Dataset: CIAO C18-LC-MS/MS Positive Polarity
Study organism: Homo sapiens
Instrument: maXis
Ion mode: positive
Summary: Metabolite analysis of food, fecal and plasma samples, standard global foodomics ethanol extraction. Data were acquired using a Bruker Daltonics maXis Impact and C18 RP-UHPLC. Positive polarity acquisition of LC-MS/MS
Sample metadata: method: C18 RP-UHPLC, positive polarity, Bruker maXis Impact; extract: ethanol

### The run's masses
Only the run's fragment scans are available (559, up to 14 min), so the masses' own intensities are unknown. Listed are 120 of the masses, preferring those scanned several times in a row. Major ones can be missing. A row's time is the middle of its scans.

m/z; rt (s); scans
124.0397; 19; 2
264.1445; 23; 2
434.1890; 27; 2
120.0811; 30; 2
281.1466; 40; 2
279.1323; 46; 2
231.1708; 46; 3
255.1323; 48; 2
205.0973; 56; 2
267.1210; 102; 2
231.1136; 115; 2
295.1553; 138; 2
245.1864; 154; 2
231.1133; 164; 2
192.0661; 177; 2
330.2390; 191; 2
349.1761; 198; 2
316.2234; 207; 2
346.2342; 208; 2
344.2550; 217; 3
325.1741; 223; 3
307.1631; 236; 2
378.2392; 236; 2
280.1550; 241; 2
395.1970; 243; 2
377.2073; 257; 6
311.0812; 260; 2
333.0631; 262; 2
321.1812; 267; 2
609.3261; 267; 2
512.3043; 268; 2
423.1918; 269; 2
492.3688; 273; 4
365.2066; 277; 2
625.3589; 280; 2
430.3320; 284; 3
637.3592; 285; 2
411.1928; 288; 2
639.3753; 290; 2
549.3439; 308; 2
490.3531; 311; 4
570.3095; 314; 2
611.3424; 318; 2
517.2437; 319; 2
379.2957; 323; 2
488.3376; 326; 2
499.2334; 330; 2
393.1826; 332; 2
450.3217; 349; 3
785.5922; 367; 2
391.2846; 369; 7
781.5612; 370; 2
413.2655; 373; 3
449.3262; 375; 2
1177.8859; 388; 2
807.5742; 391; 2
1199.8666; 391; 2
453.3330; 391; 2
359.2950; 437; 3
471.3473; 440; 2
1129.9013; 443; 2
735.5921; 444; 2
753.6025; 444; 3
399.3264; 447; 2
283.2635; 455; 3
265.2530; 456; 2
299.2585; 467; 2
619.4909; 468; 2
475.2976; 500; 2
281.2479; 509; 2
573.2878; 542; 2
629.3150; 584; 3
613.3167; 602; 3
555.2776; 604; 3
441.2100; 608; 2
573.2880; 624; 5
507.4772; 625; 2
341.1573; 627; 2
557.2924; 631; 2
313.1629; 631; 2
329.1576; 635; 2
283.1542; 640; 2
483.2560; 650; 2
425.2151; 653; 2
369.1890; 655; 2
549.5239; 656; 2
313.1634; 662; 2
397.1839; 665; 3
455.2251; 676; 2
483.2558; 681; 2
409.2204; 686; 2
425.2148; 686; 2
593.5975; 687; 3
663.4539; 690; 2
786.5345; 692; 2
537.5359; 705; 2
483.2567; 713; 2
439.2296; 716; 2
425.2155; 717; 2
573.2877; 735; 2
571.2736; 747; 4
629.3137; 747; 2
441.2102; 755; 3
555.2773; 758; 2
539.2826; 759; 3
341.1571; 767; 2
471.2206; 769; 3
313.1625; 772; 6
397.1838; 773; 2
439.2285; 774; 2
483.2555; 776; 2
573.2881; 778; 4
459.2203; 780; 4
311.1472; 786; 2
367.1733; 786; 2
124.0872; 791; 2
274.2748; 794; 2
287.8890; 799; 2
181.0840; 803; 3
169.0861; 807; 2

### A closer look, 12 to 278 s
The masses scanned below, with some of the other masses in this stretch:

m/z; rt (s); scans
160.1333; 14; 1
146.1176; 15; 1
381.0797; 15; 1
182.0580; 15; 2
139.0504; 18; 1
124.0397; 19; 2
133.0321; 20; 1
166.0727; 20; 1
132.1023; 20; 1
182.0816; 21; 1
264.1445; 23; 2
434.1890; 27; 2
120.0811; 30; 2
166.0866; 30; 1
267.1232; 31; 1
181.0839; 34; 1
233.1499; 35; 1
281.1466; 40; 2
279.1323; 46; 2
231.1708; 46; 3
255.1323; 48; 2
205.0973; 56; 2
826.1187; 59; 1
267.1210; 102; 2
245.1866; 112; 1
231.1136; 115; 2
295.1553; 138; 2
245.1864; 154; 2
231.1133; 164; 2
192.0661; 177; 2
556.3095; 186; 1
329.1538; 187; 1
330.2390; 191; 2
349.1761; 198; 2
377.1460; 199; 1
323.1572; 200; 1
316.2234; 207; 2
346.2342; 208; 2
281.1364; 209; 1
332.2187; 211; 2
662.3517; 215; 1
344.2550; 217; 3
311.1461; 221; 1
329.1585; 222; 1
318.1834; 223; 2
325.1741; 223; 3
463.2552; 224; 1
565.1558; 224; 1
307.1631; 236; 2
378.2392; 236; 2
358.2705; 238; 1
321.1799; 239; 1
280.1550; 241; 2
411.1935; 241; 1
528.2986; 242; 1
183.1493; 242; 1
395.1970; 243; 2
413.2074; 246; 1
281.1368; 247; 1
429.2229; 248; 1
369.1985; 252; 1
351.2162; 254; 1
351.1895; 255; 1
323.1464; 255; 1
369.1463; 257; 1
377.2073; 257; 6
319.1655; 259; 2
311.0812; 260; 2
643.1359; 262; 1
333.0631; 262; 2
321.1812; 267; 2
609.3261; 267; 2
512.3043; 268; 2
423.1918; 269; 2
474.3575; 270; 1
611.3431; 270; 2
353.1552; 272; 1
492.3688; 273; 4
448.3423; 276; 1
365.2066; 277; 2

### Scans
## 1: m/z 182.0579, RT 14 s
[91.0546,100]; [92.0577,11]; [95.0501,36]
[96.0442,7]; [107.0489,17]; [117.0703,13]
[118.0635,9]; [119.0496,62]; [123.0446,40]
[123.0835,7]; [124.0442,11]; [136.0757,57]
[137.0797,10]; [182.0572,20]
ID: Tentative composition C7H13KNO2+. This ion alone may not settle the call.
Peaks: m/z 91.0546 C7H7+; m/z 95.0501 C6H7O+; m/z 96.0442 C5H6NO+; m/z 107.0489 C7H7O+; m/z 182.0572 C7H13KNO2+ (precursor)

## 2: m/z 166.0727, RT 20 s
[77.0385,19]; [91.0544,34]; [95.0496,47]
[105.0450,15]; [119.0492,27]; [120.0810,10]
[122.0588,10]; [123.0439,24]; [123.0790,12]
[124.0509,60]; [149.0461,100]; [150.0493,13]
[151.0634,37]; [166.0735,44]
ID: Likely formula C6H7N5O ([M+H]+, ion C6H8N5O+).

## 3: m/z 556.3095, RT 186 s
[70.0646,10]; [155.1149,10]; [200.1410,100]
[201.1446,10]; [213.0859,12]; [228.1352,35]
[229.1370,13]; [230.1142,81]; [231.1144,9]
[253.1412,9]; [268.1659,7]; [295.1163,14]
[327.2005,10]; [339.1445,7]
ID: Likely formula C24H41N7O8 ([M+H]+, ion C24H42N7O8+).
Chance of each structure for C24H41N7O8 [M+H]+: CCC(C)C(NC(=O)C(N)CC(N)=O)C(=O)NC(C(=O)N1CCCC1C(=O)NC(CC(N)=O)C(=O)O)C(C)C (in silico) (0.14); CC(C)CC(NC(=O)C(N)CC(N)=O)C(=O)NC(C(=O)N1CCCC1C(=O)NC(CC(N)=O)C(=O)O)C(C)C (in silico) (0.05); CC(NC(=O)CN)C(=O)NC(C(=O)NC(C(=O)N1CCCC1C(=O)NC(CC(N)=O)C(=O)O)C(C)C)C(C)C (0.04); none of these (0.77)
Peaks: m/z 70.0646 C4H8N+; m/z 213.0859 C7H11N5O3+•; m/z 228.1352 C10H18N3O3+; m/z 230.1142 C9H16N3O4+; m/z 253.1412 C10H17N6O2+; m/z 268.1659 C13H22N3O3+; m/z 295.1163 C11H15N6O4+; m/z 339.1445 C17H23O7+

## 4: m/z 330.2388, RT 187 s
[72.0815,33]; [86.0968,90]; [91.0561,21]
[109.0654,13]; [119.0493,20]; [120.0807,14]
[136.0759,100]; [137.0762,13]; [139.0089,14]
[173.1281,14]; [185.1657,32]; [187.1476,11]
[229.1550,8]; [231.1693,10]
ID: Likely formula C16H31N3O4 ([M+H]+, ion C16H32N3O4+).
Peaks: m/z 72.0815 C4H10N+; m/z 86.0968 C5H12N+; m/z 109.0654 C7H9O+; m/z 119.0493 C8H7O+; m/z 120.0807 C8H10N+; m/z 136.0759 C8H10NO+; m/z 173.1281 C8H17N2O2+ loss of C8H15NO2; m/z 185.1657 C10H21N2O+ loss of C6H11NO3; m/z 187.1476 C14H19+; m/z 229.1550 C11H21N2O3+ loss of C5H11NO

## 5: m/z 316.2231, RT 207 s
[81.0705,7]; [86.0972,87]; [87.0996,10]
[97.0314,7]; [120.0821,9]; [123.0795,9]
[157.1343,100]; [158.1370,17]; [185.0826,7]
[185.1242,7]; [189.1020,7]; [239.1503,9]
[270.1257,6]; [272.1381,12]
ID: Likely formula C15H29N3O4 ([M+H]+, ion C15H30N3O4+). This scan alone may not settle the call.
Chance of each structure for C15H29N3O4 [M+H]+: Ala-Leu-Leu, CC(C)CC(NC(=O)C(CC(C)C)NC(=O)C(C)N)C(=O)O (0.13); Ala-Leu-Ile, CCC(C)C(NC(=O)C(CC(C)C)NC(=O)C(C)N)C(=O)O (0.06); Ala-Ile-Ile, CCC(C)C(NC(=O)C(NC(=O)C(C)N)C(C)CC)C(=O)O (0.05); Ala-Ile-Leu, CCC(C)C(NC(=O)C(C)N)C(=O)NC(CC(C)C)C(=O)O (0.05); Leu-Ala-Leu, CC(C)CC(N)C(=O)NC(C)C(=O)NC(CC(C)C)C(=O)O (0.03); none of these (0.68)
Peaks: m/z 81.0705 C6H9+; m/z 86.0972 C5H12N+; m/z 157.1343 C8H17N2O+ loss of C7H13NO3

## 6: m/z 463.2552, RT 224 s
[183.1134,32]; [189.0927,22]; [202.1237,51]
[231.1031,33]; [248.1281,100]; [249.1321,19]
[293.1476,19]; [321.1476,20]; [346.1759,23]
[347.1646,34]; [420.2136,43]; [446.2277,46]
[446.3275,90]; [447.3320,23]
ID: Likely formula C23H34N4O6 ([M+H]+, ion C23H35N4O6+).
Peaks: m/z 183.1134 C9H15N2O2+; m/z 202.1237 C13H16NO+; m/z 231.1031 C14H15O3+; m/z 248.1281 C14H18NO3+; m/z 346.1759 C18H24N3O4+ loss of C5H11NO2; m/z 347.1646 C21H21N3O2+•; m/z 420.2136 C21H30N3O6+ loss of C2H5N

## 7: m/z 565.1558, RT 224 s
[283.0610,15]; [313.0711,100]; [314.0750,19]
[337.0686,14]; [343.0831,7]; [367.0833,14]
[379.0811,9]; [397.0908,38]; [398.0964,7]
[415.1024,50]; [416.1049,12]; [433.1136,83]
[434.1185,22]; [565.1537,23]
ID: Likely formula C26H28O14 ([M+H]+, ion C26H29O14+).
Chance of each structure for C26H28O14 [M+H]+: Isovitexin 2''-O-arabinoside, O=c1cc(-c2ccc(O)cc2)oc2cc(O)c(C3OC(CO)C(O)C(O)C3OC3OCC(O)C(O)C3O)c(O)c12 (0.10); O=c1cc(-c2ccc(O)cc2)oc2c(C3OC(CO)C(O)C(O)C3OC3OCC(O)C(O)C3O)c(O)cc(O)c12 (0.06); O=c1cc(-c2ccc(O)cc2)oc2c(C3OC(CO)C(O)C(O)C3OC3OC(CO)C(O)C3O)c(O)cc(O)c12 (0.04); none of these (0.80)
Peaks: m/z 283.0610 C16H11O5+; m/z 313.0711 C17H13O6+; m/z 343.0831 C18H15O7+; m/z 415.1024 C21H19O9+ loss of C5H10O5; m/z 433.1136 C21H21O10+ loss of C5H8O4; m/z 565.1537 C26H29O14+ (precursor)

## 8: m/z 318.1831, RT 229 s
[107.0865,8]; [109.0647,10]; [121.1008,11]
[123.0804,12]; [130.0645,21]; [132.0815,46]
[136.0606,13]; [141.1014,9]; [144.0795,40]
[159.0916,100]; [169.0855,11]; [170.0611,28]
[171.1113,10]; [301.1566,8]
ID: Low-mass fragments fit 159.0916 C10H11N2+, 132.0815 C9H10N+, 109.0647 C7H9O+. Formula: undetermined. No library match.

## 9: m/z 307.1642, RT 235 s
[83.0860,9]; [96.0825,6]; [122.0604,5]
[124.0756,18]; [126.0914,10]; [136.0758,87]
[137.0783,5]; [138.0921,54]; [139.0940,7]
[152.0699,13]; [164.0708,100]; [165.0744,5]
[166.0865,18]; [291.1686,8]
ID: Tentative composition C16H23N2O4+. This scan alone may not settle the call.
Peaks: m/z 83.0860 C6H11+; m/z 122.0604 C7H8NO+ loss of C9H15NO3; m/z 124.0756 C7H10NO+ loss of C9H13NO3; m/z 126.0914 C7H12NO+ loss of C9H11NO3; m/z 136.0758 C8H10NO+ loss of C8H13NO3; m/z 138.0921 C8H12NO+ loss of C8H11NO3; m/z 164.0708 C9H10NO2+ loss of C7H13NO2; m/z 166.0865 C9H12NO2+ loss of C7H11NO2

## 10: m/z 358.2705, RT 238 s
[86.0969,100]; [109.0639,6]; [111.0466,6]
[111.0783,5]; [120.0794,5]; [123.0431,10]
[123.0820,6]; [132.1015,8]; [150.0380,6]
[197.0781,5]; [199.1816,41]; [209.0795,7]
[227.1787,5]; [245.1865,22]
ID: Likely formula C18H35N3O4 ([M+H]+, ion C18H36N3O4+).
Chance of each structure for C18H35N3O4 [M+H]+: Leu-leu-leu, CC(C)CC(N)C(=O)NC(CC(C)C)C(=O)NC(CC(C)C)C(=O)O (0.15); Ile-Ile-Ile, CCC(C)C(N)C(=O)NC(C(=O)NC(C(=O)O)C(C)CC)C(C)CC (0.04); none of these (0.81)
Peaks: m/z 86.0969 C5H12N+; m/z 132.1015 C6H14NO2+; m/z 199.1816 C11H23N2O+ loss of C7H13NO3; m/z 245.1865 C12H25N2O3+ loss of C6H11NO

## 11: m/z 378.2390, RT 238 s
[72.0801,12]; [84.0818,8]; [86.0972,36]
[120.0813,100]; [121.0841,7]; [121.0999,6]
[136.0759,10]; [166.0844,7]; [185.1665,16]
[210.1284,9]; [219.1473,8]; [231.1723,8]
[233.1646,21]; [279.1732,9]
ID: Likely formula C20H31N3O4 ([M+H]+, ion C20H32N3O4+).
Chance of each structure for C20H31N3O4 [M+H]+: Phe-Leu-Val, CC(C)CC(NC(=O)C(N)Cc1ccccc1)C(=O)NC(C(=O)O)C(C)C (0.08); Phe-Ile-Val, CCC(C)C(NC(=O)C(N)Cc1ccccc1)C(=O)NC(C(=O)O)C(C)C (0.08); Leu-Val-Phe, CC(C)CC(N)C(=O)NC(C(=O)NC(Cc1ccccc1)C(=O)O)C(C)C (0.05); Val-Leu-Phe, CC(C)CC(NC(=O)C(N)C(C)C)C(=O)NC(Cc1ccccc1)C(=O)O (0.04); Val-Phe-Ile, CCC(C)C(NC(=O)C(Cc1ccccc1)NC(=O)C(N)C(C)C)C(=O)O (0.03); none of these (0.72)
Peaks: m/z 72.0801 C4H10N+; m/z 84.0818 C5H10N+; m/z 86.0972 C5H12N+; m/z 120.0813 C8H10N+; m/z 136.0759 C8H10NO+; m/z 233.1646 C14H21N2O+ loss of C6H11NO3

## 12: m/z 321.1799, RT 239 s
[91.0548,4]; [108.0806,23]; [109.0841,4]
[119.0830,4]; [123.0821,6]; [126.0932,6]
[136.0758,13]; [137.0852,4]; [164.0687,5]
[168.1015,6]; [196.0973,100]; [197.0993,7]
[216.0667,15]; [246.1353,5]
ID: Tentative composition C17H25N2O4+. This scan alone may not settle the call.
Peaks: m/z 108.0806 C7H10N+; m/z 136.0758 C8H10NO+ loss of C9H15NO3; m/z 168.1015 C9H14NO2+ loss of C8H11NO2; m/z 196.0973 C10H14NO3+ loss of C7H11NO

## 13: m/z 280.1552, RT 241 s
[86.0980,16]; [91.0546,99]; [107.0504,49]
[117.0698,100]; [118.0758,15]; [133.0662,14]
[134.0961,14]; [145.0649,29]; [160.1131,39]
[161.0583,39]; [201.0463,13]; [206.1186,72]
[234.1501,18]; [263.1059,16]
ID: Precursor loses CH2O2 to 234.1501. Candidate ion formulas, none certain: C15H22NO4+, score 0.64. If right, neutral C15H21NO4, [M+H]+. Under C15H22NO4+: peaks explained: 234.1501 C14H20NO2+, 206.1186 C12H16NO2+, 160.1131 C11H14N+, 145.0649 C10H9O+, 134.0961 C9H12N+, 117.0698 C9H9+, 91.0546 C7H7+. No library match.

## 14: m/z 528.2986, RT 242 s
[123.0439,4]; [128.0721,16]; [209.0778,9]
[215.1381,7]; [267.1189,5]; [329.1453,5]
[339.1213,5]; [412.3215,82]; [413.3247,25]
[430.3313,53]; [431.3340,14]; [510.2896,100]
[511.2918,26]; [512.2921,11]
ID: Tentative composition C27H46NO7S+. This scan alone may not settle the call.

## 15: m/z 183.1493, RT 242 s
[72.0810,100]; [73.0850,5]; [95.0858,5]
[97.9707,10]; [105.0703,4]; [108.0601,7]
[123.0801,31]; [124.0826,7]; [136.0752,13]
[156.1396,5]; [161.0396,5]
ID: Tentative composition C10H19N2O+. This spectrum alone may not be enough to confirm it.
Peaks: m/z 72.0810 C4H10N+ loss of C6H9NO; m/z 95.0858 C7H11+ loss of C3H8N2O; m/z 105.0703 C8H9+

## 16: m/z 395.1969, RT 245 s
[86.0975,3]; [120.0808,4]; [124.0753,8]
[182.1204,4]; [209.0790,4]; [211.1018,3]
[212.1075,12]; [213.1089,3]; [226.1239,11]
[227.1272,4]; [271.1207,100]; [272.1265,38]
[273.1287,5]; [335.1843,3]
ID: Tentative composition C23H27N2O4+. This scan alone may not settle the call.
Peaks: m/z 120.0808 C8H10N+; m/z 124.0753 C7H10NO+; m/z 212.1075 C14H14NO+ loss of C9H13NO3; m/z 226.1239 C15H16NO+ loss of C8H11NO3; m/z 271.1207 C16H17NO3+•

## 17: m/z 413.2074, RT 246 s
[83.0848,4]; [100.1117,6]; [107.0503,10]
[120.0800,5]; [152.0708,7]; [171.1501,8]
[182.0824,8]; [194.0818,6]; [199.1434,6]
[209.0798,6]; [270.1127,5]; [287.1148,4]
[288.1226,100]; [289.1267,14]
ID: Tentative composition C23H29N2O5+. This scan alone may not settle the call.

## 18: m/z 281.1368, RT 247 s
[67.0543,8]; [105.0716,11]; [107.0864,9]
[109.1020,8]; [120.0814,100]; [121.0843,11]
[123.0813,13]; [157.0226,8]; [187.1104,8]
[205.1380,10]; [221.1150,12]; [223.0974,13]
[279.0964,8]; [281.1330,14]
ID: Precursor loses C2H4O2 to 221.1150. Low-mass fragments fit 120.0814 C8H10N+, 109.1020 C8H13+, 67.0543 C5H7+. Formula: undetermined. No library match.

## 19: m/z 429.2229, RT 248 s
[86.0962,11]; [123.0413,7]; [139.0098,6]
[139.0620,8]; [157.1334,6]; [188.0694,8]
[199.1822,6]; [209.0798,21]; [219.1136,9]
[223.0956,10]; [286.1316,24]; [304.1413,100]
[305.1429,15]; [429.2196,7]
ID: Low-mass fragments fit 157.1334 C8H17N2O+, 139.0620 C5H7N4O+, 86.0962 C5H12N+. Formula: undetermined. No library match.

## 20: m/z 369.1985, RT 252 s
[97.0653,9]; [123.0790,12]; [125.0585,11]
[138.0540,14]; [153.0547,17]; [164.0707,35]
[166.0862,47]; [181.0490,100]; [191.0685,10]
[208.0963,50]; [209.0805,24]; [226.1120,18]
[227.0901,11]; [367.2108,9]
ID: Low-mass fragments fit 153.0547 C8H9O3+, 97.0653 C6H9O+. Formula: undetermined. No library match.

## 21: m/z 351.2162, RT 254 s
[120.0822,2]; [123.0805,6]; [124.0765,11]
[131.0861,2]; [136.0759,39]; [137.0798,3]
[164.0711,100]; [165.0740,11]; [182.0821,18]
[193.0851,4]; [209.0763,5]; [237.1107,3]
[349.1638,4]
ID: Composition C20H31O5+; not identified further. This scan alone may not settle the call. Some main peaks are unassigned, so the spectrum may be mixed.

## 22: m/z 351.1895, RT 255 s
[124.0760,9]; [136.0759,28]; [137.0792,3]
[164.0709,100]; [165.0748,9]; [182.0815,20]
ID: Low-mass fragments fit 136.0759 C8H10NO+, 124.0760 C7H10NO+. Formula: undetermined. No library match.

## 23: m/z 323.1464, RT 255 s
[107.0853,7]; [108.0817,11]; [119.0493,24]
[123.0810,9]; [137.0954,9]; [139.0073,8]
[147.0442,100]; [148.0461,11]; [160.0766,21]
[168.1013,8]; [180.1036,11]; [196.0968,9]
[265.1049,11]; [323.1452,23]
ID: Tentative composition C15H24NaO6+. This spectrum alone may not be enough to confirm it.
Peaks: m/z 107.0853 C8H11+; m/z 119.0493 C8H7O+; m/z 137.0954 C9H13O+ loss of C6H11NaO5; m/z 147.0442 C9H7O2+; m/z 265.1049 C12H18NaO5+ loss of C3H6O; m/z 323.1452 C15H24NaO6+ (precursor)

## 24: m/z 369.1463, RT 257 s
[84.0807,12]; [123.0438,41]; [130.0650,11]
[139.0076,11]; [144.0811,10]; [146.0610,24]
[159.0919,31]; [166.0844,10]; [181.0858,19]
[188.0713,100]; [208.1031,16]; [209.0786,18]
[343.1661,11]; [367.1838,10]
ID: Low-mass fragments fit 159.0919 C10H11N2+, 144.0811 C10H10N+, 130.0650 C9H8N+, 84.0807 C5H10N+. Formula: undetermined. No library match.

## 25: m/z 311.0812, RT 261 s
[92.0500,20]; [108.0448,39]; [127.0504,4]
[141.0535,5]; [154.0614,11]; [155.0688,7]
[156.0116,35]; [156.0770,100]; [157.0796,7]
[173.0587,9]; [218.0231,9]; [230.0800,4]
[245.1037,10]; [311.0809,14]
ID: Likely Sulfadimethoxine, COc1cc(NS(=O)(=O)c2ccc(N)cc2)nc(OC)n1 (C12H14N4O4S, [M+H]+). Class: Benzene and substituted derivatives.
Chance of each structure for C12H14N4O4S [M+H]+: Sulfadimethoxine, COc1cc(NS(=O)(=O)c2ccc(N)cc2)nc(OC)n1 (0.79); sulphamoprine, COc1cc(OC)nc(NS(=O)(=O)c2ccc(N)cc2)n1 (0.09); Sulfadoxine, COc1ncnc(NS(=O)(=O)c2ccc(N)cc2)c1OC (0.05); none of these (0.07)
Peaks: m/z 92.0500 C6H6N+ from *c1ccc(N)cc1; m/z 108.0448 C6H6NO+; m/z 154.0614 C6H8N3O2+ from *Nc1cc(OC)nc(OC)n1; m/z 156.0116 C6H6NO2S+ from *S(=O)(=O)c1ccc(N)cc1; m/z 156.0770 C6H10N3O2+ from *Nc1cc(OC)nc(OC)n1; m/z 218.0231 C6H8N3O4S+ from *S(=O)(=O)Nc1cc(OC)nc(OC)n1; m/z 245.1037 C12H13N4O2+ loss of H2O2S; m/z 311.0809 C12H15N4O4S+ (precursor)

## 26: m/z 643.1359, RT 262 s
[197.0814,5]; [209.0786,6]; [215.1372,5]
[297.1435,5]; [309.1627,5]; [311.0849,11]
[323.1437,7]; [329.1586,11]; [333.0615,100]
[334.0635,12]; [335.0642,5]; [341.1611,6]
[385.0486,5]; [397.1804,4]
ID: Appears at about the same time as scan 25, and the two masses fit one molecule, C12H14N4O4S, as [M+H]+ there and [2M+Na]+ here. That would make the ion C24H28N8NaO8S2+.

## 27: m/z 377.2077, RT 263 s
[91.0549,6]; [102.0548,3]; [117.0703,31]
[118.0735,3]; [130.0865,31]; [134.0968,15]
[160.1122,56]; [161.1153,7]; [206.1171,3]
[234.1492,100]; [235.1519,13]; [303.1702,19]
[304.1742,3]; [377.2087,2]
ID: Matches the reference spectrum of Enalapril. Formula C20H28N2O5, ion [M+H]+, structure CCOC(=O)C(CCc1ccccc1)NC(C)C(=O)N1CCCC1C(=O)O.
Peaks: m/z 91.0549 C7H7+ benzyl/tropylium; m/z 102.0548 C4H8NO2+; m/z 117.0703 C9H9+; m/z 130.0865 C6H12NO2+; m/z 134.0968 C9H12N+; m/z 160.1122 C11H14N+; m/z 206.1171 C12H16NO2+ from *NC(CCc1ccccc1)C(=O)OCC; m/z 234.1492 C14H20NO2+ from *C(C)NC(CCc1ccccc1)C(=O)OCC; m/z 303.1702 C17H23N2O3+ from *C(CCc1ccccc1)NC(C)C(=O)N1CCCC1C(=O)O; m/z 377.2087 C20H29N2O5+ (precursor)

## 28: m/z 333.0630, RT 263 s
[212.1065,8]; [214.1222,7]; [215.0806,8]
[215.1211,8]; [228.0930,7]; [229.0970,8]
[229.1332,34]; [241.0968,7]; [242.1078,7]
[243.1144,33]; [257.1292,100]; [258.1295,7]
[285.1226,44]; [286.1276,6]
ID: Comes out with scan 25, and together they fit one molecule, C12H14N4O4S, as [M+H]+ there and [M+Na]+ here. The ion is then C12H14N4NaO4S+.

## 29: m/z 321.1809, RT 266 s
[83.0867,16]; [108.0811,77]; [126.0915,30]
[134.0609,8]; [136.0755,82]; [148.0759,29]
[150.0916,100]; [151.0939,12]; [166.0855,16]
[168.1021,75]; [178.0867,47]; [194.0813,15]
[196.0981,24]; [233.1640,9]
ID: Likely formula C17H24N2O4 ([M+H]+, ion C17H25N2O4+). This scan alone may not settle the call.
Peaks: m/z 108.0811 C7H10N+; m/z 126.0915 C7H12NO+ loss of C10H13NO3; m/z 134.0609 C8H8NO+ loss of C9H17NO3; m/z 136.0755 C8H10NO+ loss of C9H15NO3; m/z 148.0759 C9H10NO+ loss of C8H15NO3; m/z 150.0916 C9H12NO+ loss of C8H13NO3; m/z 168.1021 C9H14NO2+ loss of C8H11NO2; m/z 178.0867 C10H12NO2+ loss of C7H13NO2; m/z 194.0813 C10H12NO3+ loss of C7H13NO; m/z 196.0981 C10H14NO3+ loss of C7H11NO

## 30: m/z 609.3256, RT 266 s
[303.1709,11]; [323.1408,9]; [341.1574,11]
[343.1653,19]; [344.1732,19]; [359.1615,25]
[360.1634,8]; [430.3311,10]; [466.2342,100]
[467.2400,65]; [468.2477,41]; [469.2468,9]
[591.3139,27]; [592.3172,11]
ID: Likely formula C33H44N4O7 ([M+H]+, ion C33H45N4O7+).
Peaks: m/z 303.1709 C17H23N2O3+; m/z 323.1408 C19H19N2O3+; m/z 343.1653 C19H23N2O4+; m/z 344.1732 C19H24N2O4+•; m/z 359.1615 C19H23N2O5+; m/z 466.2342 C26H32N3O5+ loss of C7H13NO2

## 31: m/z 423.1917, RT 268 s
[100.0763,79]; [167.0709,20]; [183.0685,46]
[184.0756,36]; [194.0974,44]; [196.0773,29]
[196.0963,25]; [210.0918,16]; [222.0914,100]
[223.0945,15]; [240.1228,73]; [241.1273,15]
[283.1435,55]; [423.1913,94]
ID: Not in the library, but it fragments like Carvedilol (COc1ccccc1OCCNCC(O)COc1cccc2[nH]c3ccccc3c12) offset by +15.9949 = +O. So [M+H]+ of C24H26N2O5. The formula is firmer than the structure.
Peaks: m/z 100.0763 C5H10NO+; m/z 167.0709 C9H11O3+; m/z 183.0685 C12H9NO+•; m/z 184.0756 C12H10NO+; m/z 194.0974 C14H12N+; m/z 196.0963 C10H14NO3+; m/z 210.0918 C14H12NO+; m/z 222.0914 C15H12NO+; m/z 240.1228 C12H18NO4+ loss of C12H9NO; m/z 423.1913 C24H27N2O5+ (precursor)

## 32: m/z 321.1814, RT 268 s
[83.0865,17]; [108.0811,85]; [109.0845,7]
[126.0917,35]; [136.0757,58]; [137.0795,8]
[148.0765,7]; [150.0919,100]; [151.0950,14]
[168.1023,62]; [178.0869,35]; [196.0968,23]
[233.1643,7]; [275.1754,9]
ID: Likely formula C17H24N2O4 ([M+H]+, ion C17H25N2O4+).
Peaks: m/z 83.0865 C6H11+; m/z 108.0811 C7H10N+; m/z 126.0917 C7H12NO+ loss of C10H13NO3; m/z 136.0757 C8H10NO+ loss of C9H15NO3; m/z 148.0765 C9H10NO+ loss of C8H15NO3; m/z 150.0919 C9H12NO+ loss of C8H13NO3; m/z 168.1023 C9H14NO2+ loss of C8H11NO2; m/z 178.0869 C10H12NO2+ loss of C7H13NO2; m/z 196.0968 C10H14NO3+ loss of C7H11NO; m/z 275.1754 C16H23N2O2+ loss of CH2O2

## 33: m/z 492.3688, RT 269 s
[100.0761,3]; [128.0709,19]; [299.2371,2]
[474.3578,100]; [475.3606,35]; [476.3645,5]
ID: Likely formula C29H49NO5 ([M+H]+, ion C29H50NO5+).
Peaks: m/z 128.0709 C6H10NO2+; m/z 474.3578 C29H48NO4+ loss of H2O

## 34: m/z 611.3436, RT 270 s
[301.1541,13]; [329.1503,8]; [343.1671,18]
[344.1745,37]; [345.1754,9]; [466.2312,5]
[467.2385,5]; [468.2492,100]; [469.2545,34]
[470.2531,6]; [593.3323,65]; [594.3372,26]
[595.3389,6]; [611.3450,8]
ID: Likely formula C33H46N4O7 ([M+H]+, ion C33H47N4O7+).
Chance of each structure for C33H46N4O7 [M+H]+: CCC1C(C=C2NC(Cc3[nH]c(CC4NC(=O)C(C(C)O)=C4C)c(C)c3CCC(=O)O)=C(CCC(=O)O)C2C)NC(=O)C1C (0.06); CC=C1C(O)NC(Cc2[nH]c(C=c3[nH]c(=C(O)C4NC(=O)C(C)C4CC)c(C)c3CCC(=O)O)c(CCC(=O)O)c2C)C1C (0.06); none of these (0.88)
Peaks: m/z 329.1503 C18H21N2O4+; m/z 343.1671 C19H23N2O4+; m/z 344.1745 C19H24N2O4+•; m/z 468.2492 C26H34N3O5+ loss of C7H13NO2; m/z 611.3450 C33H47N4O7+ (precursor)

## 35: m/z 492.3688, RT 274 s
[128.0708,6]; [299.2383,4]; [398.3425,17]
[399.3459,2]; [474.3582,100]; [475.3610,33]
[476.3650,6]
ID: Likely formula C29H49NO5 ([M+H]+, ion C29H50NO5+). Class: Steroids and steroid derivatives.
Peaks: m/z 128.0708 C6H10NO2+; m/z 398.3425 C27H44NO+ loss of C2H6O4; m/z 474.3582 C29H48NO4+ loss of H2O

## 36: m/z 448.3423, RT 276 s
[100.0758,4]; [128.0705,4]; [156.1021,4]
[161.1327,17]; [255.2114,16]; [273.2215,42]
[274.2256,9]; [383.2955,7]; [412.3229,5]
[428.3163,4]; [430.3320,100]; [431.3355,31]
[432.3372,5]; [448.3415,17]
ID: Composition C27H46NO4+; not identified further. Class: Steroids and steroid derivatives.
Peaks: m/z 161.1327 C12H17+; m/z 255.2114 C19H27+ loss of C8H19NO4; m/z 273.2215 C19H29O+ loss of C8H17NO3; m/z 383.2955 C26H39O2+; m/z 412.3229 C27H42NO2+ loss of 2 H2O; m/z 430.3320 C27H44NO3+ loss of H2O; m/z 448.3415 C27H46NO4+ (precursor)

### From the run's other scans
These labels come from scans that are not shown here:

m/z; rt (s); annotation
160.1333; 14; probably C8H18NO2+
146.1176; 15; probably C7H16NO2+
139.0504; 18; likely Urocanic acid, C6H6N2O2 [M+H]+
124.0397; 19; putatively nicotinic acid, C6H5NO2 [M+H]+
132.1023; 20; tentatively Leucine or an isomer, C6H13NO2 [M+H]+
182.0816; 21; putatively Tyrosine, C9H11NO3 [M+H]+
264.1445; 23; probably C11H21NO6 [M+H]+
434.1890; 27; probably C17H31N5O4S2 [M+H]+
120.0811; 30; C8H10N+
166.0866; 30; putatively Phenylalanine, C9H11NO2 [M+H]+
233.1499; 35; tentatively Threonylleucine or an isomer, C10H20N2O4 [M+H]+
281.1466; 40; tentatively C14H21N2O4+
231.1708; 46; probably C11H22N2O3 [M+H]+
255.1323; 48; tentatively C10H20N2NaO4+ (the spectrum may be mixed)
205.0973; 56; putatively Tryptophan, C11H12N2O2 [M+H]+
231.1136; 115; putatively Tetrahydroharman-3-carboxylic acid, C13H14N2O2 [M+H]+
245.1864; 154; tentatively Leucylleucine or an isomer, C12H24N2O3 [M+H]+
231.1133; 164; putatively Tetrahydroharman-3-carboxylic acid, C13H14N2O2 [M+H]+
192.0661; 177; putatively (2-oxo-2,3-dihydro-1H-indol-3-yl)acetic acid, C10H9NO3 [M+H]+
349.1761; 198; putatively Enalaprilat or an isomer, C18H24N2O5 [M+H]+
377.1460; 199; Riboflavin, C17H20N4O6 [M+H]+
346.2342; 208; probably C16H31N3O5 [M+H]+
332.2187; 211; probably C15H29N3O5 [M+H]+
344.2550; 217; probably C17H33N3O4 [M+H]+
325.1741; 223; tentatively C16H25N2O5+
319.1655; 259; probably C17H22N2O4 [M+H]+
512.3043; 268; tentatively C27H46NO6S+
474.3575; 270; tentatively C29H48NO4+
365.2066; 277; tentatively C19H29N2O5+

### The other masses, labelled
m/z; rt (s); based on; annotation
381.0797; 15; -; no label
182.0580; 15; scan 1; tentatively C7H13KNO2+
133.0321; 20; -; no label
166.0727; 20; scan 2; probably C6H7N5O [M+H]+
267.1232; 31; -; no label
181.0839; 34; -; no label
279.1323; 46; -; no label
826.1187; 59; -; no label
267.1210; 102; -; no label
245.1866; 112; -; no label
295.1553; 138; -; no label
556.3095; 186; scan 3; probably C24H41N7O8 [M+H]+
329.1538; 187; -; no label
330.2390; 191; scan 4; probably C16H31N3O4 [M+H]+
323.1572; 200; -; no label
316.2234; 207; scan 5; probably C15H29N3O4 [M+H]+
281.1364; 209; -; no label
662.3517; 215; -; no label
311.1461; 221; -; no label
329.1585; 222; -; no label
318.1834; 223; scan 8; no label
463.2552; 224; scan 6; probably C23H34N4O6 [M+H]+
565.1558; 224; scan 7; probably C26H28O14 [M+H]+
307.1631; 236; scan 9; tentatively C16H23N2O4+
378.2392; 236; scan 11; probably C20H31N3O4 [M+H]+
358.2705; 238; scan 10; probably C18H35N3O4 [M+H]+
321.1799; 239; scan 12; tentatively C17H25N2O4+
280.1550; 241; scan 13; no label
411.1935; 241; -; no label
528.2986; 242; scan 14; tentatively C27H46NO7S+
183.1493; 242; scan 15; tentatively C10H19N2O+
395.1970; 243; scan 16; tentatively C23H27N2O4+
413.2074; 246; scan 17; tentatively C23H29N2O5+
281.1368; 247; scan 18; no label
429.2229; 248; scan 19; no label
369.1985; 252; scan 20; no label
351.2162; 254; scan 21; probably C20H31O5+ (the spectrum may be mixed)
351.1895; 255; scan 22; no label
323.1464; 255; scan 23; tentatively C15H24NaO6+
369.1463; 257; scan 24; no label
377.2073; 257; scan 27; putatively Enalapril, C20H28N2O5 [M+H]+
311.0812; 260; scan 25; likely Sulfadimethoxine, C12H14N4O4S [M+H]+, often an added standard
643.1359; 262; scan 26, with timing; probably [2M+Na]+ of the molecule that gives 311.0812 (likely Sulfadimethoxine), often an added standard
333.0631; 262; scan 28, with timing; probably [M+Na]+ of the molecule that gives 311.0812 (likely Sulfadimethoxine), often an added standard
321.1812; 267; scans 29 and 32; probably C17H24N2O4 [M+H]+
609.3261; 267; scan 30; probably C33H44N4O7 [M+H]+
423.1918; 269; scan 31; probably C24H26N2O5 [M+H]+
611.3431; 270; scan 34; probably C33H46N4O7 [M+H]+
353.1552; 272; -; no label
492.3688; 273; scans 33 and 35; probably C29H49NO5 [M+H]+
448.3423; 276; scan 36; C27H46NO4+

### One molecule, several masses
- At 260 s, 3 masses probably come from one molecule, likely Sulfadimethoxine (C12H14N4O4S), often an added standard: 311.0812 [M+H]+, 333.0631 [M+Na]+ and 643.1359 [2M+Na]+.